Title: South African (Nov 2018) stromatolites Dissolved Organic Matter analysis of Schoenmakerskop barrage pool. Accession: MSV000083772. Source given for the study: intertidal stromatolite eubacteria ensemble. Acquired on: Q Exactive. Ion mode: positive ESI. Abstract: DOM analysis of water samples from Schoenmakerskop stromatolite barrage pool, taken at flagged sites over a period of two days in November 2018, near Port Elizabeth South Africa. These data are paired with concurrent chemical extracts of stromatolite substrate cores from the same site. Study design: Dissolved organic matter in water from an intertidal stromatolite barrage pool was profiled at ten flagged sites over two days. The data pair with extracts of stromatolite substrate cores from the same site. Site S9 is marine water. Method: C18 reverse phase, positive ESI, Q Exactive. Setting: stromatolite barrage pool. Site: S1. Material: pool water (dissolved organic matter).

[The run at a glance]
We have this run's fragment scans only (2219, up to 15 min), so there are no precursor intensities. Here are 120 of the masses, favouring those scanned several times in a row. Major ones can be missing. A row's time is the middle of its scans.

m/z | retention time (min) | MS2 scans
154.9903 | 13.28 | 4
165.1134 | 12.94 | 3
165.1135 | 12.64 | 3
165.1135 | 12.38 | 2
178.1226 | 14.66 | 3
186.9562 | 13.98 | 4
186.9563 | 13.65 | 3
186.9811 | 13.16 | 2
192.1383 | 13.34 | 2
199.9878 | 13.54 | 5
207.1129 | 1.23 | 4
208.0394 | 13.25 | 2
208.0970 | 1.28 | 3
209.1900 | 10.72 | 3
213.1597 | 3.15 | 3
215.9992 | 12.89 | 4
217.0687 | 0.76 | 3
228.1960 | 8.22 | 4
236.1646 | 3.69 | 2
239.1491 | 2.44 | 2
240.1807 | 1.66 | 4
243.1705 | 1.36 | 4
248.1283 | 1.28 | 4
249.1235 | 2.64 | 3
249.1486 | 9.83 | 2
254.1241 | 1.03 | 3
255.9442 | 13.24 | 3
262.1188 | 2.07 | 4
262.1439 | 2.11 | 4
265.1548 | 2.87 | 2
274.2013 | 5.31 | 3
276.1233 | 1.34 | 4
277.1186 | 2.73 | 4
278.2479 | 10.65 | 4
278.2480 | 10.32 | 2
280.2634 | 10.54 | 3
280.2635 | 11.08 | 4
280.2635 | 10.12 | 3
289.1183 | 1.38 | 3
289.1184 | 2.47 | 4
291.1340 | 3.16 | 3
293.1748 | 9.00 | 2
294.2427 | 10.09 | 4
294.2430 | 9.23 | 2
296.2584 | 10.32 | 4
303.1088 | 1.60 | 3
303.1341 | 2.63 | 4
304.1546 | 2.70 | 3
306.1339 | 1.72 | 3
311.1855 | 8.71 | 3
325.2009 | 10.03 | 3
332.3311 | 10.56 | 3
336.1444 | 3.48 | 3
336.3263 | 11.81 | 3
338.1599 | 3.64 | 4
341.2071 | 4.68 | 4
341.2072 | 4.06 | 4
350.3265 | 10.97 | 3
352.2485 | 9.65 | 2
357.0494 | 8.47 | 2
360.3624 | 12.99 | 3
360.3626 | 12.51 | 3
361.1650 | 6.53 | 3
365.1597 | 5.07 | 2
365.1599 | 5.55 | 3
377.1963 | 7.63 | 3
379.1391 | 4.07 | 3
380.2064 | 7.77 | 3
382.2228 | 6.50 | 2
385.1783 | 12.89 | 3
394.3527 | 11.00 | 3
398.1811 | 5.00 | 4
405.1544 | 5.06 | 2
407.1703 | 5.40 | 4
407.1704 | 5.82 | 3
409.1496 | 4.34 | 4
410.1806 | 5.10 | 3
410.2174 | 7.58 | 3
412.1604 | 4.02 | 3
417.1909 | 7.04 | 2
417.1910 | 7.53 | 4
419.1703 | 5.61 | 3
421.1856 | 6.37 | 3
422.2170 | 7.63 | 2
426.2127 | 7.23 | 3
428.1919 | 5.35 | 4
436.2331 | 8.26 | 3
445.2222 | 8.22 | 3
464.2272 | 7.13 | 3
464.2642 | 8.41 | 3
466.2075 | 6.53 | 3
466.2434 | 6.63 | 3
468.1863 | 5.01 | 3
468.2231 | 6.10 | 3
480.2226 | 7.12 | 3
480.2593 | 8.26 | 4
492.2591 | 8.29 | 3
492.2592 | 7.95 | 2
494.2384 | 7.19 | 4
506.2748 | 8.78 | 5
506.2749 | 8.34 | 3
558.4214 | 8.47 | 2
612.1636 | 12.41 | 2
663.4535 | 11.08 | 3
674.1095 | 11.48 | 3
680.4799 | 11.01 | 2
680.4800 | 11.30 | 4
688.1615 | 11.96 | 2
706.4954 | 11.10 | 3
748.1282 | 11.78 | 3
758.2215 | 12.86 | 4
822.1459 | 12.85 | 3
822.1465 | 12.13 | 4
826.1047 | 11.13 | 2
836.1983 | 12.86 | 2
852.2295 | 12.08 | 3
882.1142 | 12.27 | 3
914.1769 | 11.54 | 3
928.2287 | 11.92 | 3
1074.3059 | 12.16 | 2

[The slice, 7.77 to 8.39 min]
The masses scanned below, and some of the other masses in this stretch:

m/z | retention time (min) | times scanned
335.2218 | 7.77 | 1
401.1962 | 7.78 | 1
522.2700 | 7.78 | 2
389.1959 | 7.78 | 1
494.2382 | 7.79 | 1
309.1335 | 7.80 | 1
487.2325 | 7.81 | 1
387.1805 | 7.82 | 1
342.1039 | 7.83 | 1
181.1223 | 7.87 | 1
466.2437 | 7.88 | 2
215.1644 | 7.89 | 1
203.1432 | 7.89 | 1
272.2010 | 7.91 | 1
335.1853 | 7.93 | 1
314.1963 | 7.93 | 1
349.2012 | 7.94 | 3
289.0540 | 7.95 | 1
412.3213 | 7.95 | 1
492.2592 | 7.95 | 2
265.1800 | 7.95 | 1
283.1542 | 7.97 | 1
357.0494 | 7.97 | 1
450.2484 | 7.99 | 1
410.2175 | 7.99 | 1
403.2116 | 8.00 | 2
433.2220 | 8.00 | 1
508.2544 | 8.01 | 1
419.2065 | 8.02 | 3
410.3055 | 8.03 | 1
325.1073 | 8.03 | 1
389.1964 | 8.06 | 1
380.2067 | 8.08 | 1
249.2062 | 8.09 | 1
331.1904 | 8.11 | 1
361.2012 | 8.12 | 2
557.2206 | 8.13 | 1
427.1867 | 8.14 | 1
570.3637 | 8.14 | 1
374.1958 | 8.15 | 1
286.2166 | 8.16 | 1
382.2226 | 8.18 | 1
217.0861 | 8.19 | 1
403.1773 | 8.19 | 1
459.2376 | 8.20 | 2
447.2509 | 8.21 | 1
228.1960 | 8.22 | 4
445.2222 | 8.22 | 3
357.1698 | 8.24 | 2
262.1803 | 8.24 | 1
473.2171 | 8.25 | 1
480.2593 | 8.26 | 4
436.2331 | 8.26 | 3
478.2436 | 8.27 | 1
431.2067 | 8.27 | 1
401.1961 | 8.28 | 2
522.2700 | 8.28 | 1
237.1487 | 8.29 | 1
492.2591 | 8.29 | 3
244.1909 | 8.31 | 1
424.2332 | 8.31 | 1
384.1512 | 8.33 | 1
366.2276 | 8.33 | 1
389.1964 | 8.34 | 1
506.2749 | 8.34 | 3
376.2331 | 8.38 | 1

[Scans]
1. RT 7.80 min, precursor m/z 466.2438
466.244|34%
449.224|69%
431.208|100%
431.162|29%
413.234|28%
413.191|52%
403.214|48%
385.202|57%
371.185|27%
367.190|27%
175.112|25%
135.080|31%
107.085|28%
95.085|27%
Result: Ion C24H36NO8+, likely [M+NH4]+ of C24H32O8; structure open. Confidence 0.94.
Peak formulas, by exact mass:
  m/z 466.244 C24H36NO8+ precursor
  m/z 371.185 C22H27O5+
  m/z 367.190 C23H27O4+
  m/z 175.112 C12H15O+
  m/z 135.080 C9H11O+
  m/z 107.085 C8H11+
  m/z 95.085 C7H11+

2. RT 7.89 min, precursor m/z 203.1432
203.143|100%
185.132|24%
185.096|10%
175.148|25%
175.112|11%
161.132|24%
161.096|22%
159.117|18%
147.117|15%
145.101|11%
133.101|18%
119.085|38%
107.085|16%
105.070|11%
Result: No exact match. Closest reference: Dihydrojasmonic Acid, CCCCCC1C(=O)CCC1CC(=O)O ([M+H-2H2O]+ 177.1274), shifted by +26.0157 (+C2H2). 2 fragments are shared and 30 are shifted. That gives C14H19O+. Most simply C2H2 more (two carbons and a double bond), position undetermined.
Peak formulas, by exact mass:
  m/z 203.143 C14H19O+ precursor
  m/z 185.132 C14H17+ loss of H2O
  m/z 175.148 C13H19+ loss of CO
  m/z 175.112 C12H15O+ loss of C2H4
  m/z 161.132 C12H17+ loss of C2H2O
  m/z 161.096 C11H13O+ loss of C3H6
  m/z 159.117 C12H15+ loss of C2H4O
  m/z 147.117 C11H15+ loss of C3H4O
  m/z 145.101 C11H13+ loss of C3H6O
  m/z 133.101 C10H13+ loss of C4H6O
  m/z 119.085 C9H11+ loss of C5H8O
  m/z 107.085 C8H11+ loss of C6H8O
  m/z 105.070 C8H9+ loss of C6H10O

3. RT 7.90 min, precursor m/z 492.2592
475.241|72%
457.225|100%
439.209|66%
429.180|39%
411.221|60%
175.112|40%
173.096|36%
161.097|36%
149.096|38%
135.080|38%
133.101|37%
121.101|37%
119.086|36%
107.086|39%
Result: Ion C26H38NO8+, likely [M+NH4]+ of C26H34O8; structure open. Confidence 0.91.
Peak formulas, by exact mass:
  m/z 175.112 C12H15O+
  m/z 173.096 C12H13O+
  m/z 161.097 C11H13O+
  m/z 149.096 C10H13O+
  m/z 135.080 C9H11O+
  m/z 133.101 C10H13+
  m/z 121.101 C9H13+
  m/z 119.086 C9H11+
  m/z 107.086 C8H11+

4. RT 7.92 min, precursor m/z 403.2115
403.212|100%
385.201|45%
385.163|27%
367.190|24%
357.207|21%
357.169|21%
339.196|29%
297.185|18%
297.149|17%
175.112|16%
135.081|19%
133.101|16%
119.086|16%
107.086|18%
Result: Composition C23H31O6+; not identified further. Confidence 1.00.
Peak formulas, by exact mass:
  m/z 403.212 C23H31O6+ precursor
  m/z 385.201 C23H29O5+ loss of H2O
  m/z 367.190 C23H27O4+ loss of 2 H2O
  m/z 357.207 C22H29O4+ loss of CH2O2
  m/z 357.169 C21H25O5+ loss of C2H6O
  m/z 339.196 C22H27O3+ loss of CH2O2 + H2O
  m/z 297.185 C20H25O2+
  m/z 297.149 C19H21O3+
  m/z 175.112 C12H15O+
  m/z 135.081 C9H11O+
  m/z 133.101 C10H13+
  m/z 119.086 C9H11+
  m/z 107.086 C8H11+

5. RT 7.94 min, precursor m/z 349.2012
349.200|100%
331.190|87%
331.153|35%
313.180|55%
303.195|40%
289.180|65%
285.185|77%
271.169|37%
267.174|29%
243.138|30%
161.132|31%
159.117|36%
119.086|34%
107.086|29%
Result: Composition C20H29O5+; not identified further. Confidence 1.00.
Peak formulas, by exact mass:
  m/z 349.200 C20H29O5+ precursor
  m/z 331.190 C20H27O4+ loss of H2O
  m/z 313.180 C20H25O3+ loss of 2 H2O
  m/z 303.195 C19H27O3+ loss of CH2O2
  m/z 289.180 C18H25O3+ loss of C2H4O2
  m/z 285.185 C19H25O2+ loss of CH2O2 + H2O
  m/z 271.169 C18H23O2+ loss of C2H6O3
  m/z 267.174 C19H23O+
  m/z 243.138 C16H19O2+
  m/z 161.132 C12H17+
  m/z 159.117 C12H15+
  m/z 119.086 C9H11+
  m/z 107.086 C8H11+

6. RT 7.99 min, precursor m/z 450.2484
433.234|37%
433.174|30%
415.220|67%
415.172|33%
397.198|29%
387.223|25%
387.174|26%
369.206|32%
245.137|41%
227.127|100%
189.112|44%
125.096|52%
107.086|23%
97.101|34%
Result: Ion C24H36NO7+, likely [M+NH4]+ of C24H32O7; structure open. Confidence 0.82.
Peak formulas, by exact mass:
  m/z 369.206 C23H29O4+
  m/z 245.137 C12H21O5+
  m/z 227.127 C12H19O4+
  m/z 189.112 C9H17O4+
  m/z 125.096 C8H13O+
  m/z 107.086 C8H11+
  m/z 97.101 C7H13+

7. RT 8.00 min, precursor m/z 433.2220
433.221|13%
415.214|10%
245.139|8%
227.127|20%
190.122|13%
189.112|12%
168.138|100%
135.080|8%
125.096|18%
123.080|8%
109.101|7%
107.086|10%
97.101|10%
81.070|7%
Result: Composition C24H33O7+; not identified further. A better scan would help confirm this.

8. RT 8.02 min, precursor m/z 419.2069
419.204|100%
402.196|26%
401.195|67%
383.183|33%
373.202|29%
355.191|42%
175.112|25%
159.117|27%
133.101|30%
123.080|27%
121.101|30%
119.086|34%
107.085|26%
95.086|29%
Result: Composition C23H31O7+; not identified further. Confidence 0.99.
Peak formulas, by exact mass:
  m/z 419.204 C23H31O7+ precursor
  m/z 401.195 C23H29O6+ loss of H2O
  m/z 373.202 C22H29O5+ loss of CH2O2
  m/z 355.191 C22H27O4+ loss of CH2O2 + H2O
  m/z 175.112 C12H15O+
  m/z 159.117 C12H15+
  m/z 133.101 C10H13+
  m/z 123.080 C8H11O+
  m/z 121.101 C9H13+
  m/z 119.086 C9H11+
  m/z 107.085 C8H11+
  m/z 95.086 C7H11+

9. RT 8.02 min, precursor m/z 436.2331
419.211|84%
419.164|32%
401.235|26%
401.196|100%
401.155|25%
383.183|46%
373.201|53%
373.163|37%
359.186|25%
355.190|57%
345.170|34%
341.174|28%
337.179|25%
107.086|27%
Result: Ion C23H34NO7+, likely [M+NH4]+ of C23H30O7; structure open. Confidence 0.94.
Peak formulas, by exact mass:
  m/z 401.196 C23H29O6+ loss of H2O + NH3
  m/z 373.201 C22H29O5+ loss of CH5NO2
  m/z 359.186 C21H27O5+ loss of C2H7NO2
  m/z 355.190 C22H27O4+
  m/z 345.170 C20H25O5+ loss of C3H9NO2
  m/z 341.174 C21H25O4+
  m/z 337.179 C22H25O3+
  m/z 107.086 C8H11+

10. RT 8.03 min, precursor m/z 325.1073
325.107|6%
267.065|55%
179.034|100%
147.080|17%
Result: Ion C19H17O5+, likely [M+H]+ of C19H16O5; structure open. Confidence 1.00. Likely class: Coumarins and derivatives.
Peak formulas, by exact mass:
  m/z 325.107 C19H17O5+ precursor
  m/z 267.065 C16H11O4+ loss of C3H6O
  m/z 179.034 C9H7O4+
  m/z 147.080 C10H11O+
Possible structures for C19H16O5 [M+H]+ (probability):
  46% 6-hydroxywarfarin, CC(=O)CC(c1ccccc1)c1c(O)c2cc(O)ccc2oc1=O
  25% 7-Hydroxywarfarin, CC(=O)CC(c1ccccc1)c1c(O)c2ccc(O)cc2oc1=O
  17% R-8-Hydroxywarfarin, CC(=O)CC(c1ccccc1)c1c(O)c2cccc(O)c2oc1=O
  12% none of these

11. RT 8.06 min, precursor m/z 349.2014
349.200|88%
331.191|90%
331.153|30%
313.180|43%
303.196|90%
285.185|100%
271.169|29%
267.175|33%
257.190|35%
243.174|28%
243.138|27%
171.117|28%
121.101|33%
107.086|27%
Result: Ion C20H29O5+, likely [M+H]+ of C20H28O5; structure open. Confidence 0.91.
Peak formulas, by exact mass:
  m/z 349.200 C20H29O5+ precursor
  m/z 331.191 C20H27O4+ loss of H2O
  m/z 313.180 C20H25O3+ loss of 2 H2O
  m/z 303.196 C19H27O3+ loss of CH2O2
  m/z 285.185 C19H25O2+ loss of CH2O2 + H2O
  m/z 271.169 C18H23O2+ loss of C2H6O3
  m/z 267.175 C19H23O+
  m/z 257.190 C18H25O+ loss of C2H4O4
  m/z 243.174 C17H23O+
  m/z 243.138 C16H19O2+
  m/z 171.117 C13H15+
  m/z 121.101 C9H13+
  m/z 107.086 C8H11+

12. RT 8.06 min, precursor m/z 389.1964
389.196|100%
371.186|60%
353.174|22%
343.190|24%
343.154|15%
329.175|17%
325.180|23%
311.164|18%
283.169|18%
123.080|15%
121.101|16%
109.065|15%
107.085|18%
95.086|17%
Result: Composition C22H29O6+; not identified further. Confidence 1.00.
Peak formulas, by exact mass:
  m/z 389.196 C22H29O6+ precursor
  m/z 371.186 C22H27O5+ loss of H2O
  m/z 353.174 C22H25O4+ loss of 2 H2O
  m/z 343.190 C21H27O4+ loss of CH2O2
  m/z 343.154 C20H23O5+ loss of C2H6O
  m/z 329.175 C20H25O4+ loss of C2H4O2
  m/z 325.180 C21H25O3+ loss of CH2O2 + H2O
  m/z 311.164 C20H23O3+ loss of C2H6O3
  m/z 283.169 C19H23O2+
  m/z 123.080 C8H11O+
  m/z 121.101 C9H13+
  m/z 109.065 C7H9O+
  m/z 107.085 C8H11+
  m/z 95.086 C7H11+

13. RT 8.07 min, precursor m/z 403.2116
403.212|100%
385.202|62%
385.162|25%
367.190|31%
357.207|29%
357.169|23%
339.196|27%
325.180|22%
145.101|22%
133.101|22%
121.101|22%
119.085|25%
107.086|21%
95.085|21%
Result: Composition C23H31O6+; not identified further. Confidence 1.00.
Peak formulas, by exact mass:
  m/z 403.212 C23H31O6+ precursor
  m/z 385.202 C23H29O5+ loss of H2O
  m/z 367.190 C23H27O4+ loss of 2 H2O
  m/z 357.207 C22H29O4+ loss of CH2O2
  m/z 357.169 C21H25O5+ loss of C2H6O
  m/z 339.196 C22H27O3+ loss of CH2O2 + H2O
  m/z 325.180 C21H25O3+ loss of C2H6O3
  m/z 145.101 C11H13+
  m/z 133.101 C10H13+
  m/z 121.101 C9H13+
  m/z 119.085 C9H11+
  m/z 107.086 C8H11+
  m/z 95.085 C7H11+

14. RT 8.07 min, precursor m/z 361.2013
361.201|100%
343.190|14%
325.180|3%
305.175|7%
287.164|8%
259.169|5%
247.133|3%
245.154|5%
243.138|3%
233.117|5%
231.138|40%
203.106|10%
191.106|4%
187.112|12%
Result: Composition C21H29O5+; not identified further. Confidence 0.99.
Peak formulas, by exact mass:
  m/z 361.201 C21H29O5+ precursor
  m/z 343.190 C21H27O4+ loss of H2O
  m/z 325.180 C21H25O3+ loss of 2 H2O
  m/z 305.175 C18H25O4+ loss of C3H4O
  m/z 287.164 C18H23O3+ loss of C3H6O2
  m/z 259.169 C17H23O2+
  m/z 247.133 C15H19O3+
  m/z 245.154 C16H21O2+
  m/z 243.138 C16H19O2+
  m/z 233.117 C14H17O3+
  m/z 231.138 C15H19O2+
  m/z 203.106 C13H15O2+
  m/z 191.106 C12H15O2+
  m/z 187.112 C13H15O+

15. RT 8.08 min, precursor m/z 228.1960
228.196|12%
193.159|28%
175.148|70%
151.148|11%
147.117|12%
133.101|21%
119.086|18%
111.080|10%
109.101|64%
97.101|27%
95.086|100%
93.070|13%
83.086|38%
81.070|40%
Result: Composition C13H26NO2+; not identified further. Confidence 1.00. Likely class: Fatty Acyls.
Peak formulas, by exact mass:
  m/z 228.196 C13H26NO2+ precursor
  m/z 193.159 C13H21O+ loss of H2O + NH3
  m/z 175.148 C13H19+ loss of 2 H2O + NH3
  m/z 151.148 C11H19+ loss of C2H7NO2
  m/z 147.117 C11H15+
  m/z 133.101 C10H13+
  m/z 119.086 C9H11+
  m/z 111.080 C7H11O+
  m/z 109.101 C8H13+
  m/z 97.101 C7H13+
  m/z 95.086 C7H11+
  m/z 93.070 C7H9+
  m/z 83.086 C6H11+
  m/z 81.070 C6H9+

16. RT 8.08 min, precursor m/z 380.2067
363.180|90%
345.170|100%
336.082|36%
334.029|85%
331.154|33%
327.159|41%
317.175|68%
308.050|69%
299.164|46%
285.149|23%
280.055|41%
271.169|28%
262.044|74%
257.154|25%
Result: Ion C20H30NO6+, likely [M+NH4]+ of C20H26O6; structure open. Confidence 1.00.
Peak formulas, by exact mass:
  m/z 363.180 C20H27O6+ loss of NH3
  m/z 345.170 C20H25O5+ loss of H2O + NH3
  m/z 331.154 C19H23O5+
  m/z 327.159 C20H23O4+ loss of 2 H2O + NH3
  m/z 317.175 C19H25O4+ loss of CH5NO2
  m/z 299.164 C19H23O3+
  m/z 285.149 C18H21O3+
  m/z 271.169 C18H23O2+
  m/z 257.154 C17H21O2+

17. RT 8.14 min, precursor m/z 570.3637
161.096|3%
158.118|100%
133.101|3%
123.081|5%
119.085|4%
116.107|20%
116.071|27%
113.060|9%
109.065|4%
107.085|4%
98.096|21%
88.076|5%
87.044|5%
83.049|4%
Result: Composition C30H52NO9+; not identified further. Confidence 0.98. Likely class: Organooxygen compounds.
Peak formulas, by exact mass:
  m/z 158.118 C8H16NO2+
  m/z 123.081 C8H11O+
  m/z 116.107 C6H14NO+
  m/z 116.071 C5H10NO2+
  m/z 113.060 C6H9O2+
  m/z 98.096 C6H12N+
  m/z 88.076 C4H10NO+
  m/z 87.044 C4H7O2+
  m/z 83.049 C5H7O+

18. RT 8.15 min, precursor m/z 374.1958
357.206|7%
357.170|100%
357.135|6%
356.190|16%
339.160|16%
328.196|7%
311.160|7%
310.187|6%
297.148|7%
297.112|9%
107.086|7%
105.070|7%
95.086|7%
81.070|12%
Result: Tentative composition C21H28NO5+. Confidence 0.82.
Peak formulas, by exact mass:
  m/z 357.170 C21H25O5+ loss of NH3
  m/z 339.160 C21H23O4+ loss of H2O + NH3
  m/z 297.148 C19H21O3+ loss of C2H7NO2
  m/z 297.112 C18H17O4+
  m/z 107.086 C8H11+
  m/z 105.070 C8H9+
  m/z 95.086 C7H11+
  m/z 81.070 C6H9+

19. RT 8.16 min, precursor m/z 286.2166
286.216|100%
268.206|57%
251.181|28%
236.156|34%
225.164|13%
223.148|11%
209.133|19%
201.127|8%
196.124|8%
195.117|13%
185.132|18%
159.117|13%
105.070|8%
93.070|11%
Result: Composition C19H28NO+; not identified further. Confidence 0.91.
Peak formulas, by exact mass:
  m/z 286.216 C19H28NO+ precursor
  m/z 268.206 C19H26N+ loss of H2O
  m/z 236.156 C18H20+•
  m/z 225.164 C17H21+ loss of C2H7NO
  m/z 223.148 C17H19+
  m/z 209.133 C16H17+
  m/z 201.127 C14H17O+ loss of C5H11N
  m/z 196.124 C15H16+•
  m/z 185.132 C14H17+
  m/z 159.117 C12H15+
  m/z 105.070 C8H9+
  m/z 93.070 C7H9+
Possible structures for C19H27NO [M+H]+ (probability):
  17% CC12C=CC(O)CC1=CC=C1C2CCC2(C)C(N)CCC12
  6% CC12C=CC(N)CC1=CC=C1C2CCC2(C)C(O)CCC12
  77% none of these

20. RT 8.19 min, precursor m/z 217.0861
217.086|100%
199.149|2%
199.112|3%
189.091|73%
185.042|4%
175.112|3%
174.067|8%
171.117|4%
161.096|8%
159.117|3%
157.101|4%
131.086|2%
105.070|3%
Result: Composition C13H13O3+; not identified further. Confidence 1.00.
Peak formulas, by exact mass:
  m/z 217.086 C13H13O3+ precursor
  m/z 189.091 C12H13O2+ loss of CO
  m/z 174.067 C11H10O2+•
  m/z 161.096 C11H13O+ loss of C2O2

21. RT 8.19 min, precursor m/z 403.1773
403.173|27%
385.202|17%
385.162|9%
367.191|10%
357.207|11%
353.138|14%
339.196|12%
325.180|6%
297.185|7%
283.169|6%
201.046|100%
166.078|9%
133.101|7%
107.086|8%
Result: By mass alone: 133.101 C10H13+, 107.086 C8H11+.

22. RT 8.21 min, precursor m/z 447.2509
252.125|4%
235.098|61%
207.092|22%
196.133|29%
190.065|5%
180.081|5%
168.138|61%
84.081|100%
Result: [M+H]+ of C25H30N6O2, probably CCCCC(=O)NC1(C(=O)NCc2ccc(-c3ccccc3-c3nn[nH]n3)cc2)CCCC1. Confidence 0.76. Likely class: Benzene and substituted derivatives.
Peak formulas, by exact mass:
  m/z 235.098 C14H11N4+ (*Cc1ccc(-c2ccccc2-c2nn[nH]n2)cc1)
  m/z 207.092 C14H11N2+
  m/z 196.133 C11H18NO2+ (*C(=O)C1(NC(=O)CCCC)CCCC1)
  m/z 190.065 C14H8N+
  m/z 180.081 C13H10N+
  m/z 168.138 C10H18NO+ (*C1(NC(=O)CCCC)CCCC1)
  m/z 84.081 C5H10N+
Possible structures for C25H30N6O2 [M+H]+ (probability):
  76% CCCCC(=O)NC1(C(=O)NCc2ccc(-c3ccccc3-c3nn[nH]n3)cc2)CCCC1
  24% none of these

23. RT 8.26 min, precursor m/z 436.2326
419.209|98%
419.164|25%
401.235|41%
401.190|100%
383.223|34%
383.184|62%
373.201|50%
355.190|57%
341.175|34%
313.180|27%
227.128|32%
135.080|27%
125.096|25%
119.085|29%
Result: Ion C23H34NO7+, likely [M+NH4]+ of C23H30O7; structure open. Confidence 0.93.
Peak formulas, by exact mass:
  m/z 383.184 C23H27O5+ loss of 2 H2O + NH3
  m/z 373.201 C22H29O5+ loss of CH5NO2
  m/z 355.190 C22H27O4+
  m/z 341.175 C21H25O4+
  m/z 313.180 C20H25O3+
  m/z 227.128 C12H19O4+
  m/z 135.080 C9H11O+
  m/z 125.096 C8H13O+
  m/z 119.085 C9H11+

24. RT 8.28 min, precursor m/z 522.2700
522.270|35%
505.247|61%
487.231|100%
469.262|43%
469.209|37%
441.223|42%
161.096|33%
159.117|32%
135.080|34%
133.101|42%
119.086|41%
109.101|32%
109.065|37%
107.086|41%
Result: Ion C27H40NO9+, likely [M+NH4]+ of C27H36O9; structure open. Confidence 0.95.
Peak formulas, by exact mass:
  m/z 522.270 C27H40NO9+ precursor
  m/z 161.096 C11H13O+
  m/z 159.117 C12H15+
  m/z 135.080 C9H11O+
  m/z 133.101 C10H13+
  m/z 119.086 C9H11+
  m/z 109.101 C8H13+
  m/z 109.065 C7H9O+
  m/z 107.086 C8H11+

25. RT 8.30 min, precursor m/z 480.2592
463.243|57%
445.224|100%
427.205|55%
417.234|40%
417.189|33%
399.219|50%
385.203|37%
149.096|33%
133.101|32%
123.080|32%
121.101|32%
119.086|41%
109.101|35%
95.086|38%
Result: Composition C25H38NO8+; not identified further. Confidence 0.98.
Peak formulas, by exact mass:
  m/z 417.234 C20H35NO8+•
  m/z 149.096 C10H13O+
  m/z 133.101 C10H13+
  m/z 123.080 C8H11O+
  m/z 121.101 C9H13+
  m/z 119.086 C9H11+
  m/z 109.101 C8H13+
  m/z 95.086 C7H11+

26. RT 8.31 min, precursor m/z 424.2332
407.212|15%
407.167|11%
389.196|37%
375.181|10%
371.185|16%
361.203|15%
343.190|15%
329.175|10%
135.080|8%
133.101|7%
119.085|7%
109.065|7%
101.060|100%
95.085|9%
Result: Ion C22H34NO7+, likely [M+NH4]+ of C22H30O7; structure open. Confidence 0.96.
Peak formulas, by exact mass:
  m/z 389.196 C22H29O6+ loss of H2O + NH3
  m/z 375.181 C21H27O6+
  m/z 371.185 C22H27O5+ loss of 2 H2O + NH3
  m/z 343.190 C21H27O4+
  m/z 329.175 C20H25O4+
  m/z 135.080 C9H11O+
  m/z 133.101 C10H13+
  m/z 119.085 C9H11+
  m/z 109.065 C7H9O+
  m/z 101.060 C5H9O2+
  m/z 95.085 C7H11+

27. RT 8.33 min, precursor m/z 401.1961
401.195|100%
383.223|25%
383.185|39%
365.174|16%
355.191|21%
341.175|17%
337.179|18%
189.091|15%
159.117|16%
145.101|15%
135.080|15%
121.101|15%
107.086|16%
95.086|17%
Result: Tentatively CC12CCC(=O)C=C1CC(C(=O)O)C1C3CCC4(CCC(=O)O4)C3(C)CC3OC312 or a related isomer (C23H28O6, [M+H]+). Confidence 0.50.
Peak formulas, by exact mass:
  m/z 401.195 C23H29O6+ precursor
  m/z 383.185 C23H27O5+ loss of H2O
  m/z 365.174 C23H25O4+ loss of 2 H2O
  m/z 355.191 C22H27O4+ loss of CH2O2
  m/z 341.175 C21H25O4+ loss of C2H4O2
  m/z 337.179 C22H25O3+ loss of CH2O2 + H2O
  m/z 189.091 C12H13O2+
  m/z 159.117 C12H15+
  m/z 145.101 C11H13+
  m/z 135.080 C9H11O+
  m/z 121.101 C9H13+
  m/z 107.086 C8H11+
  m/z 95.086 C7H11+
Possible structures for C23H28O6 [M+H]+ (probability):
  17% CC12CCC(=O)C=C1CC(C(=O)O)C1C3CCC4(CCC(=O)O4)C3(C)CC3OC312
  6% CC12CC3OC34C(C3CC5(CC(=O)CCC54C)OC3=O)C1CCC21CCC(=O)O1
  5% CC12CCC(=O)C=C1CC(C(=O)O)C1C2C(=O)CC2(C)C1CCC21CCC(=O)O1
  4% CC12CCC(=O)C=C1C(O)C1C(=O)OC23CCC2(C)C(CCC24CCC(=O)O4)C13
  68% none of these

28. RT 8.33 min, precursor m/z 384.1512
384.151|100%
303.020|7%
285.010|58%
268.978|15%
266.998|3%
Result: Reads as siloxane background ion. Confidence 0.95.

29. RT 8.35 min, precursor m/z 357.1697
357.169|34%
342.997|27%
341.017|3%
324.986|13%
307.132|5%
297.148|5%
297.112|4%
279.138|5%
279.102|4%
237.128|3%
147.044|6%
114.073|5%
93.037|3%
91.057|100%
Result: Tentative composition C21H25O5+. Much of the strong signal is not assigned to this ion.

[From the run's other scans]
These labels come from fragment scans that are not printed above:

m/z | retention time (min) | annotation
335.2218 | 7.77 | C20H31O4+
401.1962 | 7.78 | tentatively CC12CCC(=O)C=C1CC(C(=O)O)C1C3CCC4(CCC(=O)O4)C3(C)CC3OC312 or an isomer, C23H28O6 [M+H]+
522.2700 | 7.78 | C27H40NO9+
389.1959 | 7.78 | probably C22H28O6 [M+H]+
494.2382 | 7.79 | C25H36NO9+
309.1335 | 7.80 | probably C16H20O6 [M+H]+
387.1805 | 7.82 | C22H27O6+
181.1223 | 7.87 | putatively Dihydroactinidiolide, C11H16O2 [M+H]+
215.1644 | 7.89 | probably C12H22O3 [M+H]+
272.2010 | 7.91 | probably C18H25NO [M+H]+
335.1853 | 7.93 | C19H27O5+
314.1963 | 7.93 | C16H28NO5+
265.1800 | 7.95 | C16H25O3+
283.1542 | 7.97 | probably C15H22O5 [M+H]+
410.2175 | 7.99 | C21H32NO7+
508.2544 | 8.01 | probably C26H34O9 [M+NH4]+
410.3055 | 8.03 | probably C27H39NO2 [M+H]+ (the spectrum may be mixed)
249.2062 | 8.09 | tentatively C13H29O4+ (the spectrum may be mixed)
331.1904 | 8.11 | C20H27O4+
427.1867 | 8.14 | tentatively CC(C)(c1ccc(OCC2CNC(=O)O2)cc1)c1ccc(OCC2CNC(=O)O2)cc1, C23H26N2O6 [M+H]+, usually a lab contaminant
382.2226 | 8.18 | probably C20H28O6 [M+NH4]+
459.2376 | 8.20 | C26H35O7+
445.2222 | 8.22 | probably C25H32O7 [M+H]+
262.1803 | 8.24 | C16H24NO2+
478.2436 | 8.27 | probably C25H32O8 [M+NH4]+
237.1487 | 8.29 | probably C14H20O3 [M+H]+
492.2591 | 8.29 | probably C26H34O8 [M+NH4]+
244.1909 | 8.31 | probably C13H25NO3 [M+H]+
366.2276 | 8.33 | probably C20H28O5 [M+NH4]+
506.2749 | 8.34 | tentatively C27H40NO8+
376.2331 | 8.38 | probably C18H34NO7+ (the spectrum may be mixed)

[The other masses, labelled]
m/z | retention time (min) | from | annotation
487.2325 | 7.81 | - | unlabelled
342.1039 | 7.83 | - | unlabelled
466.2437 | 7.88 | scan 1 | probably C24H32O8 [M+NH4]+
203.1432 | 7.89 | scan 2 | C14H19O+
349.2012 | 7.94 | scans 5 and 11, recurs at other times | probably C20H28O5 [M+H]+ (perhaps background, or a peak's tail)
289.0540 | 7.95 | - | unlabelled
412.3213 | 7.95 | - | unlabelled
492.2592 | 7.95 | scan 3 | probably C26H34O8 [M+NH4]+
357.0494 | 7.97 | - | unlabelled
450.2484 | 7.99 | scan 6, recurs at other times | probably C24H32O7 [M+NH4]+ (perhaps background, or a peak's tail)
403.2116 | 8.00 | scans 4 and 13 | C23H31O6+
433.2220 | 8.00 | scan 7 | probably C24H33O7+
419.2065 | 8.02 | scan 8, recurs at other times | C23H31O7+ (perhaps background, or a peak's tail)
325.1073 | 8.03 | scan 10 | probably C19H16O5 [M+H]+
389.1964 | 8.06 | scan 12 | C22H29O6+
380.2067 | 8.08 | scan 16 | probably C20H26O6 [M+NH4]+
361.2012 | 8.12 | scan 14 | C21H29O5+
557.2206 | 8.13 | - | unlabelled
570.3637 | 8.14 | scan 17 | C30H52NO9+
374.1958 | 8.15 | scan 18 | tentatively C21H28NO5+
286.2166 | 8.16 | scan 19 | C19H28NO+
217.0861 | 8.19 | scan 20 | C13H13O3+
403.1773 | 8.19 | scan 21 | unlabelled
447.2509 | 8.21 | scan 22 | likely CCCCC(=O)NC1(C(=O)NCc2ccc(-c3ccccc3-c3nn[nH]n3)cc2)CCCC1, C25H30N6O2 [M+H]+
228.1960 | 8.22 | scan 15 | C13H26NO2+
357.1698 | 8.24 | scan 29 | tentatively C21H25O5+ (the spectrum may be mixed)
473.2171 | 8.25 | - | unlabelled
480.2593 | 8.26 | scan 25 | C25H38NO8+
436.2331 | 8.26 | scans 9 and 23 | probably C23H30O7 [M+NH4]+
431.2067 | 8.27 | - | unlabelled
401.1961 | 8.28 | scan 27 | tentatively CC12CCC(=O)C=C1CC(C(=O)O)C1C3CCC4(CCC(=O)O4)C3(C)CC3OC312 or an isomer, C23H28O6 [M+H]+
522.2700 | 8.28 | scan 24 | probably C27H36O9 [M+NH4]+
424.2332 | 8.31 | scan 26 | probably C22H30O7 [M+NH4]+
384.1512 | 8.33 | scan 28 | probably a siloxane background ion
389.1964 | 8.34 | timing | probably [M+H-H2O]+ of the molecule that gives 424.2332 (C22H30O7)

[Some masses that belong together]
- At 8.31 min, 2 masses probably come from one molecule, C22H30O7: 424.2332 [M+NH4]+ and 389.1964 [M+H-H2O]+.